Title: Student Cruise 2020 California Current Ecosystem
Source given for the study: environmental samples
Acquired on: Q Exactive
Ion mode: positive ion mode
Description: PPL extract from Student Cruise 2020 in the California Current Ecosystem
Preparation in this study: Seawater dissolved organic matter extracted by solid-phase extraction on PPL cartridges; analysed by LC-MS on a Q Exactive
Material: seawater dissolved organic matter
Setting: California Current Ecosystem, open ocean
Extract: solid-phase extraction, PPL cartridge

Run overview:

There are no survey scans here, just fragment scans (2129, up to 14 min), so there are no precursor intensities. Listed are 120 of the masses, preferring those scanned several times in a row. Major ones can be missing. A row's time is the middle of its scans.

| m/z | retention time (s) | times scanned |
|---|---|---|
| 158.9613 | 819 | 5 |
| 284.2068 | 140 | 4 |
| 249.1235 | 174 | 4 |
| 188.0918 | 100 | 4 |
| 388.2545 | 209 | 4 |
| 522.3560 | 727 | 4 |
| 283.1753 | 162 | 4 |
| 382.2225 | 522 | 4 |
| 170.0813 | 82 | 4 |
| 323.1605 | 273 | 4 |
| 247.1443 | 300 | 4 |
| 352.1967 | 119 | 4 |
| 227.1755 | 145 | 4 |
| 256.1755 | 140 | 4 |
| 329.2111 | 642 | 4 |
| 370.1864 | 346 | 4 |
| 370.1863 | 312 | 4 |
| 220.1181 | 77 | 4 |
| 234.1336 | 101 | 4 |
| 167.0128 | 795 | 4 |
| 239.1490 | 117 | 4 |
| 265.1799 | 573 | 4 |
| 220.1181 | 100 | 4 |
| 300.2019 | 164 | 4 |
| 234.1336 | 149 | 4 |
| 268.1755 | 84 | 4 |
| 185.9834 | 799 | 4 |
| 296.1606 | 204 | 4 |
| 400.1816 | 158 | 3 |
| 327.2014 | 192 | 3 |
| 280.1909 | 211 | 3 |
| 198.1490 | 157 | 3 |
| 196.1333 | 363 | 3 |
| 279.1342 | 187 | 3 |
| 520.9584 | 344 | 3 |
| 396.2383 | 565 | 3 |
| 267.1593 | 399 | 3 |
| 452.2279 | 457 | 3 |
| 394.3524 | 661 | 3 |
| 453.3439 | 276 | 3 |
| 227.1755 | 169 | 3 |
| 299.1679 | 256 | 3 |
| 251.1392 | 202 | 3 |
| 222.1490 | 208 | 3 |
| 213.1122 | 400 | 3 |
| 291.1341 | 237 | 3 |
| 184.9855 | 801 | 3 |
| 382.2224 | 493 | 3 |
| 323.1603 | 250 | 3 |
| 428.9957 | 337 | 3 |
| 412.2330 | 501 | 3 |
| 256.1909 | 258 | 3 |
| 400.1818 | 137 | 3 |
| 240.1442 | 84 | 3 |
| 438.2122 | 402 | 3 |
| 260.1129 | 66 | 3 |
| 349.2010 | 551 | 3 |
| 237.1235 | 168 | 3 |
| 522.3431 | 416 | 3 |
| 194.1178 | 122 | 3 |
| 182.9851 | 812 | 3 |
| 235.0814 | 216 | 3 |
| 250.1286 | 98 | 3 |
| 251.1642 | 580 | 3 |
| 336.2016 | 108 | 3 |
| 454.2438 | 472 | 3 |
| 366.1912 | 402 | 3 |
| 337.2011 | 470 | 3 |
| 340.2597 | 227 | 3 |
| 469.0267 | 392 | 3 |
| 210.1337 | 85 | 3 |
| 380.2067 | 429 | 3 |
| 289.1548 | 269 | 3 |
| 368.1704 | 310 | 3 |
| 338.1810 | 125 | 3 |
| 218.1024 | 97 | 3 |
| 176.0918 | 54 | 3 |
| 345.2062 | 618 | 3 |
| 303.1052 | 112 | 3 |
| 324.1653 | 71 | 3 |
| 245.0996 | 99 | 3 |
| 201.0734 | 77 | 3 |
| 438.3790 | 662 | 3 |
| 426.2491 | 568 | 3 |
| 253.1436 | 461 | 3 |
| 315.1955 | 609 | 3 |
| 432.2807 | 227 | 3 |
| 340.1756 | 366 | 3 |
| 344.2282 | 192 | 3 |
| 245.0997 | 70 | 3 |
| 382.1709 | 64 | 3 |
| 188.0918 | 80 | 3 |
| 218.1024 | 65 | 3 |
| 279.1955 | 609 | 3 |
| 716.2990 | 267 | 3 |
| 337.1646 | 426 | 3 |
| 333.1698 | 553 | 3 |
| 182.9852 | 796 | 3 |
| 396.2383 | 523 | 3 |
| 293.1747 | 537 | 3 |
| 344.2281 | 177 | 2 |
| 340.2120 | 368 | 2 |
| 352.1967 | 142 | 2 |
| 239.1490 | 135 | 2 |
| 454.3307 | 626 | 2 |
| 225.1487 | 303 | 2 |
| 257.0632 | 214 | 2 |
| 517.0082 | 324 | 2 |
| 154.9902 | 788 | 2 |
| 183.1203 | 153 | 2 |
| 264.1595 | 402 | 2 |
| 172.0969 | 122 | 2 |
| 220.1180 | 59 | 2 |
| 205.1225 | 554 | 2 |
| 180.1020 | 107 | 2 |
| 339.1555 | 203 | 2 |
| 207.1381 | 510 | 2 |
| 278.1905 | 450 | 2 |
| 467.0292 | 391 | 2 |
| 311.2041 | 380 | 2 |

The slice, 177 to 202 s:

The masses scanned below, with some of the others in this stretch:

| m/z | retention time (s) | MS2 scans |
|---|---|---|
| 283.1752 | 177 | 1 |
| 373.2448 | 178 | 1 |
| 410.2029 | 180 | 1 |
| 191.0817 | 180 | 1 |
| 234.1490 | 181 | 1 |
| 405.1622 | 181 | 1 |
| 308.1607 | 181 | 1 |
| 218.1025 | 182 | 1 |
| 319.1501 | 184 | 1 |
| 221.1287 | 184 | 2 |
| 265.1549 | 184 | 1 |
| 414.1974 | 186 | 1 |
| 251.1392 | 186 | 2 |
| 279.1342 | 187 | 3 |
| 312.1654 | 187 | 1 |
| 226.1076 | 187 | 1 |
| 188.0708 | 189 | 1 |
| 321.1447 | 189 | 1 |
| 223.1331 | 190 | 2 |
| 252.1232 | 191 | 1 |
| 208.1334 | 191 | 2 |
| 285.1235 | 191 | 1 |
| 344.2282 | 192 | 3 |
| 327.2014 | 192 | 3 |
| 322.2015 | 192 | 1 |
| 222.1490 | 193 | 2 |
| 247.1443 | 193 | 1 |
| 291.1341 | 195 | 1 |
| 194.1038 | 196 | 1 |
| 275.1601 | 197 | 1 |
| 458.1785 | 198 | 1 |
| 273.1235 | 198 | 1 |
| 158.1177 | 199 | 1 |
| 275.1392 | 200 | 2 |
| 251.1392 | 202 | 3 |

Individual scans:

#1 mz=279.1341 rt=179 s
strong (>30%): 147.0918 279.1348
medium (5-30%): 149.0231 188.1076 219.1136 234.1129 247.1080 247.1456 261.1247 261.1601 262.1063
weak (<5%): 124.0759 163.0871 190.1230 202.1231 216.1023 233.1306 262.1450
C14H19N2O4+; most likely C14H18N2O4 as [M+H]+. No structure assigned.
Peaks: 124.0759 C7H10NO+ | 147.0918 C9H11N2+ | 149.0231 C8H5O3+ | 163.0871 C9H11N2O+ | 188.1076 C12H14NO+ loss of C2H5NO3 | 190.1230 C12H16NO+ loss of C2H3NO3 | 202.1231 C13H16NO+ loss of CH3NO3 | 216.1023 C13H14NO2+ loss of CH5NO2 | 219.1136 C12H15N2O2+ loss of C2H4O2 | 234.1129 C13H16NO3+ loss of CH3NO | 247.1080 C13H15N2O3+ loss of CH4O | 261.1247 C14H17N2O3+ loss of H2O | 279.1348 C14H19N2O4+ (precursor)

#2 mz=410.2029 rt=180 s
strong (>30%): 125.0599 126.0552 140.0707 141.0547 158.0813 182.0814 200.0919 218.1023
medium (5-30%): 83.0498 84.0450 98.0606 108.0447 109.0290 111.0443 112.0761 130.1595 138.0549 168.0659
Tentative formulas, best first: C17H32NO10+ 0.63. Under C17H32NO10+: fragments: 218.1023 C9H16NO5+, 200.0919 C9H14NO4+, 182.0814 C9H12NO3+, 168.0659 C8H10NO3+, 158.0813 C7H12NO3+, 141.0547 C7H9O3+, 125.0599 C7H9O2+, 111.0443 C6H7O2+, 109.0290 C6H5O2+, 83.0498 C5H7O+.

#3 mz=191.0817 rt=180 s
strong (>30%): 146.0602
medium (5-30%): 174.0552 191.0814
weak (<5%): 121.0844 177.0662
Ion formula C10H11N2O2+; adduct and structure open.
Peaks: 146.0602 C9H8NO+ loss of CH3NO | 174.0552 C10H8NO2+ loss of NH3 | 191.0814 C10H11N2O2+ (precursor)

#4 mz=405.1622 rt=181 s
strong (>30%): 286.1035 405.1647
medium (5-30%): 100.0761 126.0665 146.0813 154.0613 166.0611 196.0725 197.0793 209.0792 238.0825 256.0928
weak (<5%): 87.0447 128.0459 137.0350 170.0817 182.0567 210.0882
Tentative formulas, best first: C15H25N4O9+ 0.30. Fragments with one fitting formula: 154.0613 C6H8N3O2+, 146.0813 C6H12NO3+, 126.0665 C5H8N3O+, 100.0761 C5H10NO+.

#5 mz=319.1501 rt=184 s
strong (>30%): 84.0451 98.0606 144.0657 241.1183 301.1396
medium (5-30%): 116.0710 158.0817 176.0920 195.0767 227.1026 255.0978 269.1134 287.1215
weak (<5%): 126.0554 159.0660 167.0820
C13H23N2O7+; most likely C13H22N2O7 as [M+H]+. No structure assigned. Likely class: Carboxylic acids and derivatives.
Peaks: 84.0451 C4H6NO+ | 98.0606 C5H8NO+ | 116.0710 C5H10NO2+ | 144.0657 C6H10NO3+ | 158.0817 C7H12NO3+ | 176.0920 C7H14NO4+ | 227.1026 C10H15N2O4+ loss of C3H8O3 | 241.1183 C11H17N2O4+ loss of C2H6O3 | 255.0978 C11H15N2O5+ | 269.1134 C12H17N2O5+ | 301.1396 C13H21N2O6+ loss of H2O
Structure candidates for C13H22N2O7 [M+H]+, most likely first: COC(=O)CCC(N)C(=O)NC(CCC(=O)OC)C(=O)OC 27% | COC(=O)CCC(NC(=O)CCC(N)C(=O)OC)C(=O)OC 6% | none of these 67%

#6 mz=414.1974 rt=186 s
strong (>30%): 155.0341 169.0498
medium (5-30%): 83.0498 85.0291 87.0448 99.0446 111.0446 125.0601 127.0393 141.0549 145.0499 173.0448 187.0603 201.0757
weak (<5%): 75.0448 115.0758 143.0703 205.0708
C16H32NO11+; most likely C16H28O11 as [M+NH4]+. No structure assigned. Likely class: Organooxygen compounds.
Peaks: 75.0448 C3H7O2+ | 83.0498 C5H7O+ | 85.0291 C4H5O2+ | 87.0448 C4H7O2+ | 99.0446 C5H7O2+ | 111.0446 C6H7O2+ | 115.0758 C6H11O2+ | 125.0601 C7H9O2+ | 127.0393 C6H7O3+ | 141.0549 C7H9O3+ | 143.0703 C7H11O3+ | 145.0499 C6H9O4+ | 155.0341 C7H7O4+ | 169.0498 C8H9O4+ | 173.0448 C7H9O5+ | 187.0603 C8H11O5+ | 201.0757 C9H13O5+ | 205.0708 C8H13O6+

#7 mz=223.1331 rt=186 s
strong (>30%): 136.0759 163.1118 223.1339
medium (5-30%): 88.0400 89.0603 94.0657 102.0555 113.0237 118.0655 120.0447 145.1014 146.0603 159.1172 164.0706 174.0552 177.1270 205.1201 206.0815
Ion formula C13H19O3+; adduct and structure open.

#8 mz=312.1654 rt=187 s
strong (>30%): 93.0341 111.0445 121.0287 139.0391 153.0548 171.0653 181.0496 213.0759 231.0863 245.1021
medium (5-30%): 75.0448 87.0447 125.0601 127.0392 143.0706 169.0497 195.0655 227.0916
C12H26NO8+; most likely C12H22O8 as [M+NH4]+. No structure assigned.
Peaks: 75.0448 C3H7O2+ | 87.0447 C4H7O2+ | 93.0341 C6H5O+ | 111.0445 C6H7O2+ | 121.0287 C7H5O2+ | 125.0601 C7H9O2+ | 127.0392 C6H7O3+ | 139.0391 C7H7O3+ | 143.0706 C7H11O3+ | 153.0548 C8H9O3+ | 169.0497 C8H9O4+ | 171.0653 C8H11O4+ | 181.0496 C9H9O4+ | 195.0655 C10H11O4+ | 213.0759 C10H13O5+ | 227.0916 C11H15O5+ | 231.0863 C10H15O6+ | 245.1021 C11H17O6+

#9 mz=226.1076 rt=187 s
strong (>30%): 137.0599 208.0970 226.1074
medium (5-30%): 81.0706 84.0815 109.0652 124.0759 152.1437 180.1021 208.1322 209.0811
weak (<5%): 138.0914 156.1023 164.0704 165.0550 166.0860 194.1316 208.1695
C11H16NO4+; most likely C11H15NO4 as [M+H]+. No structure assigned.
Peaks: 81.0706 C6H9+ | 84.0815 C5H10N+ | 109.0652 C7H9O+ | 124.0759 C7H10NO+ | 137.0599 C8H9O2+ loss of C3H7NO2 | 138.0914 C8H12NO+ loss of C3H4O3 | 165.0550 C9H9O3+ loss of C2H7NO | 166.0860 C9H12NO2+ loss of C2H4O2 | 180.1021 C10H14NO2+ loss of CH2O2 | 208.0970 C11H14NO3+ loss of H2O | 209.0811 C11H13O4+ loss of NH3 | 226.1074 C11H16NO4+ (precursor)

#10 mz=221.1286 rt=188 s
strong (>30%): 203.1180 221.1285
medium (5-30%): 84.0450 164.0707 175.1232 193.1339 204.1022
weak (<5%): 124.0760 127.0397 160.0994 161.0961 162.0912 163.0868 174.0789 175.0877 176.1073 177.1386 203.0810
Ion formula C12H17N2O2+; adduct and structure open.
Peaks: 84.0450 C4H6NO+ | 124.0760 C7H10NO+ loss of C5H7NO | 161.0961 C11H13O+ loss of CH4N2O | 162.0912 C10H12NO+ loss of C2H5NO | 163.0868 C9H11N2O+ loss of C3H6O | 164.0707 C9H10NO2+ loss of C3H7N | 174.0789 C10H10N2O+• | 175.0877 C10H11N2O+ loss of C2H6O | 175.1232 C11H15N2+ loss of CH2O2 | 176.1073 C11H14NO+ loss of CH3NO | 177.1386 C11H17N2+ loss of CO2 | 193.1339 C11H17N2O+ loss of CO | 203.1180 C12H15N2O+ loss of H2O | 204.1022 C12H14NO2+ loss of NH3 | 221.1285 C12H17N2O2+ (precursor)

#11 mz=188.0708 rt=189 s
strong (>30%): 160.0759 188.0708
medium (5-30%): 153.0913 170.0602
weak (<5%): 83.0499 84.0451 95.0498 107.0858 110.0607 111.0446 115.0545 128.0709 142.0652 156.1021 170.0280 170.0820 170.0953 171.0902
Ion formula C11H10NO2+; adduct and structure open.
Peaks: 83.0499 C5H7O+ | 84.0451 C4H6NO+ | 111.0446 C6H7O2+ loss of C5H3N | 115.0545 C9H7+ loss of C2H3NO2 | 142.0652 C10H8N+ loss of CH2O2 | 160.0759 C10H10NO+ loss of CO | 170.0602 C11H8NO+ loss of H2O | 188.0708 C11H10NO2+ (precursor)

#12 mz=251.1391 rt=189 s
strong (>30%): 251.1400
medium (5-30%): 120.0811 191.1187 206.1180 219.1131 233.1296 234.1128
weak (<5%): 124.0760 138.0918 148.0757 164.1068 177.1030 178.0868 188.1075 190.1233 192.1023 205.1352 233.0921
C13H19N2O3+; most likely C13H18N2O3 as [M+H]+. No structure assigned. Likely class: Carboxylic acids and derivatives.
Peaks: 120.0811 C8H10N+ | 124.0760 C7H10NO+ | 138.0918 C8H12NO+ | 148.0757 C9H10NO+ | 164.1068 C10H14NO+ loss of C3H5NO2 | 177.1030 C10H13N2O+ loss of C3H6O2 | 178.0868 C10H12NO2+ loss of C3H7NO | 188.1075 C12H14NO+ loss of CH5NO2 | 190.1233 C12H16NO+ loss of CH3NO2 | 191.1187 C11H15N2O+ loss of C2H4O2 | 192.1023 C11H14NO2+ loss of C2H5NO | 205.1352 C12H17N2O+ loss of CH2O2 | 206.1180 C12H16NO2+ loss of CH3NO | 219.1131 C12H15N2O2+ loss of CH4O | 233.1296 C13H17N2O2+ loss of H2O | 234.1128 C13H16NO3+ loss of NH3 | 251.1400 C13H19N2O3+ (precursor)

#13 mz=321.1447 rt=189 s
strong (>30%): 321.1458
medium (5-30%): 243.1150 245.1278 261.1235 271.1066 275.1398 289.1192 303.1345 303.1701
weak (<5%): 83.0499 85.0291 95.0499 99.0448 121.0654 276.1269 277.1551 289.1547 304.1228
Ion formula C16H21N2O5+; adduct and structure open.
Peaks: 83.0499 C5H7O+ | 85.0291 C4H5O2+ | 95.0499 C6H7O+ | 99.0448 C5H7O2+ | 121.0654 C8H9O+ | 261.1235 C14H17N2O3+ loss of C2H4O2 | 275.1398 C15H19N2O3+ loss of CH2O2 | 277.1551 C15H21N2O3+ loss of CO2 | 289.1192 C15H17N2O4+ loss of CH4O | 303.1345 C16H19N2O4+ loss of H2O | 321.1458 C16H21N2O5+ (precursor)

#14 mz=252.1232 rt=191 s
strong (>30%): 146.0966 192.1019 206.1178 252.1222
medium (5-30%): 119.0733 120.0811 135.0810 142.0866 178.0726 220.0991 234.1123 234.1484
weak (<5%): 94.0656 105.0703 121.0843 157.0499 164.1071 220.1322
C13H18NO4+; most likely C13H17NO4 as [M+H]+. No structure assigned. Likely class: Carboxylic acids and derivatives.
Peaks: 120.0811 C8H10N+ | 135.0810 C9H11O+ | 142.0866 C7H12NO2+ | 146.0966 C10H12N+ | 157.0499 C7H9O4+ loss of C6H9N | 164.1071 C10H14NO+ loss of C3H4O3 | 192.1019 C11H14NO2+ loss of C2H4O2 | 206.1178 C12H16NO2+ loss of CH2O2 | 234.1123 C13H16NO3+ loss of H2O | 252.1222 C13H18NO4+ (precursor)
Structure candidates for C13H17NO4 [M+H]+, most likely first: COC(=O)C(C)NC(Cc1ccccc1)C(=O)O (in silico) 10% | 1-methyl hydrogen 3-phenyl-2(s),2'(s)-iminodipropionate, COC(=O)C(Cc1ccccc1)NC(C)C(=O)O 8% | CC(CC(=O)O)NC(Cc1ccccc1)C(=O)O (in silico) 4% | none of these 78%

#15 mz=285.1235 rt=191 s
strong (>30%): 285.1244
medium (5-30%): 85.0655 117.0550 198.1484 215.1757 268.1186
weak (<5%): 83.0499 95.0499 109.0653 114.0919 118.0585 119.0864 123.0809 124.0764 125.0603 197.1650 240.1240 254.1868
Fragments with one fitting formula: 125.0603 C7H9O2+, 124.0764 C7H10NO+, 123.0809 C8H11O+, 119.0864 C9H11+, 117.0550 C5H9O3+, 114.0919 C6H12NO+, 109.0653 C7H9O+, 95.0499 C6H7O+, 85.0655 C5H9O+, 83.0499 C5H7O+.

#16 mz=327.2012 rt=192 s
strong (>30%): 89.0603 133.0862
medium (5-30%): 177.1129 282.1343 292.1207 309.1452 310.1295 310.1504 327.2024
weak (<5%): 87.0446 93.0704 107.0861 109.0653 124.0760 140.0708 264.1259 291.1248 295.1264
[M+H]+ of C14H30O8; a weak lead is heptaethylene glycol, OCCOCCOCCOCCOCCOCCOCCO or something close to it.
Peaks: 89.0603 C4H9O2+ | 177.1129 C8H17O4+ | 327.2024 C14H31O8+ (precursor)
Structure candidates for C14H30O8 [M+H]+, most likely first: heptaethylene glycol, OCCOCCOCCOCCOCCOCCOCCO 13% | none of these 87%

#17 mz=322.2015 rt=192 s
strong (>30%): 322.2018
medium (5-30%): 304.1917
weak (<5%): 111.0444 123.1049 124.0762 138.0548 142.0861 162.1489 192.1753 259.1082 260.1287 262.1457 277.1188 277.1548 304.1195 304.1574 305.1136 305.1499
Ion formula C18H28NO4+; adduct and structure open.
Peaks: 111.0444 C6H7O2+ | 124.0762 C7H10NO+ | 138.0548 C7H8NO2+ | 142.0861 C7H12NO2+ | 162.1489 C8H20NO2+ | 192.1753 C13H22N+ | 260.1287 C15H18NO3+ | 304.1917 C18H26NO3+ loss of H2O | 322.2018 C18H28NO4+ (precursor)

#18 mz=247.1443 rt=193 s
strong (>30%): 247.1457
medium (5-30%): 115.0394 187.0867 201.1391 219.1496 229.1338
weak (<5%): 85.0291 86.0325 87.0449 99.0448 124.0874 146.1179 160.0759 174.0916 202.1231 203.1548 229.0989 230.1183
Ion formula C14H19N2O2+; adduct and structure open.
Peaks: 85.0291 C4H5O2+ | 87.0449 C4H7O2+ | 99.0448 C5H7O2+ | 160.0759 C10H10NO+ loss of C4H9NO | 174.0916 C11H12NO+ loss of C3H7NO | 187.0867 C11H11N2O+ loss of C3H8O | 201.1391 C13H17N2+ loss of CH2O2 | 202.1231 C13H16NO+ loss of CH3NO | 203.1548 C13H19N2+ loss of CO2 | 219.1496 C13H19N2O+ loss of CO | 229.1338 C14H17N2O+ loss of H2O | 230.1183 C14H16NO2+ loss of NH3 | 247.1457 C14H19N2O2+ (precursor)

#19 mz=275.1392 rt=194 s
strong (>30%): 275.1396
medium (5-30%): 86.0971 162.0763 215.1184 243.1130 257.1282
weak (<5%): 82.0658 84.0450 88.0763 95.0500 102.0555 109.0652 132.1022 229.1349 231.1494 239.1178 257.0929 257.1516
Ion formula C15H19N2O3+; adduct and structure open.
Peaks: 82.0658 C5H8N+ | 84.0450 C4H6NO+ | 86.0971 C5H12N+ | 88.0763 C4H10NO+ | 95.0500 C6H7O+ | 102.0555 C4H8NO2+ | 109.0652 C7H9O+ | 132.1022 C6H14NO2+ | 215.1184 C13H15N2O+ loss of C2H4O2 | 229.1349 C14H17N2O+ loss of CH2O2 | 231.1494 C14H19N2O+ loss of CO2 | 239.1178 C15H15N2O+ loss of 2 H2O | 243.1130 C14H15N2O2+ loss of CH4O | 275.1396 C15H19N2O3+ (precursor)

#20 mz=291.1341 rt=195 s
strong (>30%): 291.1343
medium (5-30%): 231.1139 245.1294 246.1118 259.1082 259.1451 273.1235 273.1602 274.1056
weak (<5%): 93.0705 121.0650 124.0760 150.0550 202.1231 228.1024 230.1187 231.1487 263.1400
Ion formula C15H19N2O4+; adduct and structure open.
Peaks: 93.0705 C7H9+ | 121.0650 C8H9O+ | 124.0760 C7H10NO+ | 150.0550 C8H8NO2+ | 202.1231 C13H16NO+ loss of C2H3NO3 | 228.1024 C14H14NO2+ loss of CH5NO2 | 230.1187 C14H16NO2+ loss of CH3NO2 | 231.1139 C13H15N2O2+ loss of C2H4O2 | 245.1294 C14H17N2O2+ loss of CH2O2 | 259.1082 C14H15N2O3+ loss of CH4O | 263.1400 C14H19N2O3+ loss of CO | 273.1235 C15H17N2O3+ loss of H2O | 291.1343 C15H19N2O4+ (precursor)

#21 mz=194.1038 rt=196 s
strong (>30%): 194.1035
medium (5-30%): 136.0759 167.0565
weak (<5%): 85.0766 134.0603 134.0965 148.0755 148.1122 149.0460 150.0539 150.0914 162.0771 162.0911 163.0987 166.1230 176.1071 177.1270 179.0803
Ion formula probably C8H12N5O+.

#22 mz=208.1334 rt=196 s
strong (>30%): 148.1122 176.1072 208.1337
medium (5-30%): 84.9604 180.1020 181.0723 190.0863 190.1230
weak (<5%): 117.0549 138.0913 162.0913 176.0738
Ion formula C12H18NO2+; adduct and structure open.
Peaks: 148.1122 C10H14N+ loss of C2H4O2 | 176.1072 C11H14NO+ loss of CH4O | 180.1020 C10H14NO2+ loss of C2H4 | 190.1230 C12H16NO+ loss of H2O | 208.1337 C12H18NO2+ (precursor)

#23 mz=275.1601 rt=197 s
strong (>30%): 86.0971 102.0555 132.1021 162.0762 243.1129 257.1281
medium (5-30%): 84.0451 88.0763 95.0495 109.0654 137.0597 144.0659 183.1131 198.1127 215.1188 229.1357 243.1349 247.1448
C12H23N2O5+; most likely C12H22N2O5 as [M+H]+. No structure assigned. Likely class: Carboxylic acids and derivatives.
Peaks: 84.0451 C4H6NO+ | 86.0971 C5H12N+ | 88.0763 C4H10NO+ | 95.0495 C6H7O+ | 102.0555 C4H8NO2+ | 109.0654 C7H9O+ | 132.1021 C6H14NO2+ | 137.0597 C8H9O2+ | 144.0659 C6H10NO3+ | 162.0762 C6H12NO4+ | 183.1131 C9H15N2O2+ loss of C3H8O3 | 198.1127 C10H16NO3+ loss of C2H7NO2 | 243.1349 C11H19N2O4+ loss of CH4O

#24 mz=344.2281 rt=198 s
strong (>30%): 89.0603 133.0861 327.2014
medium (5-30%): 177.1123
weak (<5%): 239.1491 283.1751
Appears at about the same time as scan 16, and together they fit one molecule, C14H30O8, as [M+H]+ there and [M+NH4]+ here. Best structure, with high confidence: heptaethylene glycol, OCCOCCOCCOCCOCCOCCOCCO (C14H30O8, [M+NH4]+). Likely class: Organooxygen compounds.
Peaks: 89.0603 C4H9O2+ (*CCOCCO) | 177.1123 C8H17O4+ (*CCOCCOCCOCCO) | 283.1751 C12H27O7+ (*OCCOCCOCCOCCOCCOCCO) | 327.2014 C14H31O8+ loss of NH3
Structure candidates for C14H30O8 [M+NH4]+, most likely first: heptaethylene glycol, OCCOCCOCCOCCOCCOCCOCCO 96% | none of these 4%

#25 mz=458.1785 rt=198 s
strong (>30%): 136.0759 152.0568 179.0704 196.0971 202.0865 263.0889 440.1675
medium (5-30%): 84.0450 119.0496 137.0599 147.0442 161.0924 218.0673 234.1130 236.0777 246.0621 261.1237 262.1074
C20H24N7O6+; most likely C20H23N7O6 as [M+H]+. No structure assigned. Likely class: Carboxylic acids and derivatives.
Peaks: 84.0450 C4H6NO+ | 119.0496 C8H7O+ | 136.0759 C8H10NO+ | 137.0599 C8H9O2+ | 147.0442 C9H7O2+ | 161.0924 C6H13N2O3+ | 179.0704 C10H11O3+ | 196.0971 C10H14NO3+ | 202.0865 C12H12NO2+ | 234.1130 C13H16NO3+ | 236.0777 C9H10N5O3+ | 246.0621 C10H8N5O3+ | 261.1237 C14H17N2O3+ | 262.1074 C14H16NO4+ | 263.0889 C10H11N6O3+

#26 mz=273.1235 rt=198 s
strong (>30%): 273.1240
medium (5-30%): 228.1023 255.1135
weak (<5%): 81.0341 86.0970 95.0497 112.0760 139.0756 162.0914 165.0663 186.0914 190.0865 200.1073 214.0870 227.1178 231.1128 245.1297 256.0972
Ion formula C15H17N2O3+; adduct and structure open.
Peaks: 81.0341 C5H5O+ | 86.0970 C5H12N+ | 95.0497 C6H7O+ | 112.0760 C6H10NO+ | 139.0756 C8H11O2+ | 162.0914 C10H12NO+ | 165.0663 C8H9N2O2+ | 186.0914 C12H12NO+ loss of C3H5NO2 | 190.0865 C11H12NO2+ loss of C4H5NO | 200.1073 C13H14NO+ loss of C2H3NO2 | 214.0870 C13H12NO2+ loss of C2H5NO | 227.1178 C14H15N2O+ loss of CH2O2 | 228.1023 C14H14NO2+ loss of CH3NO | 231.1128 C13H15N2O2+ loss of C2H2O | 245.1297 C14H17N2O2+ loss of CO | 255.1135 C15H15N2O2+ loss of H2O | 256.0972 C15H14NO3+ loss of NH3 | 273.1240 C15H17N2O3+ (precursor)

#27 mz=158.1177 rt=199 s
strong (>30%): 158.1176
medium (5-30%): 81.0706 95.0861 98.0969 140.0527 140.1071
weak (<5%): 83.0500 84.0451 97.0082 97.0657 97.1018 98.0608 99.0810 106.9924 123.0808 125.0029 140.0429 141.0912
Ion formula C8H16NO2+; adduct and structure open.
Peaks: 81.0706 C6H9+ loss of C2H7NO2 | 83.0500 C5H7O+ loss of C3H9NO | 84.0451 C4H6NO+ loss of C4H10O | 95.0861 C7H11+ loss of CH5NO2 | 97.0657 C6H9O+ loss of C2H7NO | 97.1018 C7H13+ loss of CH3NO2 | 98.0608 C5H8NO+ loss of C3H8O | 98.0969 C6H12N+ loss of C2H4O2 | 99.0810 C6H11O+ loss of C2H5NO | 123.0808 C8H11O+ loss of H2O + NH3 | 140.1071 C8H14NO+ loss of H2O | 141.0912 C8H13O2+ loss of NH3 | 158.1176 C8H16NO2+ (precursor)

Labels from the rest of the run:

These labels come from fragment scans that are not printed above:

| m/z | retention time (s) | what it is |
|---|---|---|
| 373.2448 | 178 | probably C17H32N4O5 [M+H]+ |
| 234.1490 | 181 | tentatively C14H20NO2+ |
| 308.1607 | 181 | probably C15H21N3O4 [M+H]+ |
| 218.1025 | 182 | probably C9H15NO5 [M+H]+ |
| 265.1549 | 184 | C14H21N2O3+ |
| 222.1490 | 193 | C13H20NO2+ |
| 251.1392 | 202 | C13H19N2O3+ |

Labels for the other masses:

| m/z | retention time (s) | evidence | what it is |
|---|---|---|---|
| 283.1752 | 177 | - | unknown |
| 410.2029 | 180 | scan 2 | unknown |
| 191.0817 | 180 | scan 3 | C10H11N2O2+ |
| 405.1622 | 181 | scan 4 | unknown |
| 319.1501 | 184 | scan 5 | probably C13H22N2O7 [M+H]+ |
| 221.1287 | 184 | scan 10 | C12H17N2O2+ |
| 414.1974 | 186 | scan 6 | probably C16H28O11 [M+NH4]+ |
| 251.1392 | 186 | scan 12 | probably C13H18N2O3 [M+H]+ |
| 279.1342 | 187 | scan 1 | probably C14H18N2O4 [M+H]+ |
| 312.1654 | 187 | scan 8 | probably C12H22O8 [M+NH4]+ |
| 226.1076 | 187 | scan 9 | probably C11H15NO4 [M+H]+ |
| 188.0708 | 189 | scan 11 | C11H10NO2+ |
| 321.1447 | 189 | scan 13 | C16H21N2O5+ |
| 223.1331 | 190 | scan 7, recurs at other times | probably C13H19O3+ (perhaps background, or a peak's tail) |
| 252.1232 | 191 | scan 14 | probably C13H17NO4 [M+H]+ |
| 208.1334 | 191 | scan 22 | C12H18NO2+ |
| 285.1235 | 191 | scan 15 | unknown |
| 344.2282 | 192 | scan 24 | heptaethylene glycol, C14H30O8 [M+NH4]+, usually a lab contaminant |
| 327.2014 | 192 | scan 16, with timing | probably [M+H]+ of the molecule that gives 344.2282 (heptaethylene glycol), usually a lab contaminant |
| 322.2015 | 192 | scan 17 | C18H28NO4+ |
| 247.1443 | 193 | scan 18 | C14H19N2O2+ |
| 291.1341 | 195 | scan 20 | C15H19N2O4+ |
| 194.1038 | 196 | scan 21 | tentatively C8H12N5O+ |
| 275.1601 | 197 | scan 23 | probably C12H22N2O5 [M+H]+ |
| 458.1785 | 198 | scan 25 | probably C20H23N7O6 [M+H]+ |
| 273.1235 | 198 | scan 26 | C15H17N2O3+ |
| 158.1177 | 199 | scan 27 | C8H16NO2+ |
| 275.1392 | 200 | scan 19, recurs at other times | C15H19N2O3+ (perhaps background, or a peak's tail) |

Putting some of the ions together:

- At 192 s, 2 masses probably come from one molecule, heptaethylene glycol (C14H30O8), usually a lab contaminant: 344.2282 [M+NH4]+ and 327.2014 [M+H]+.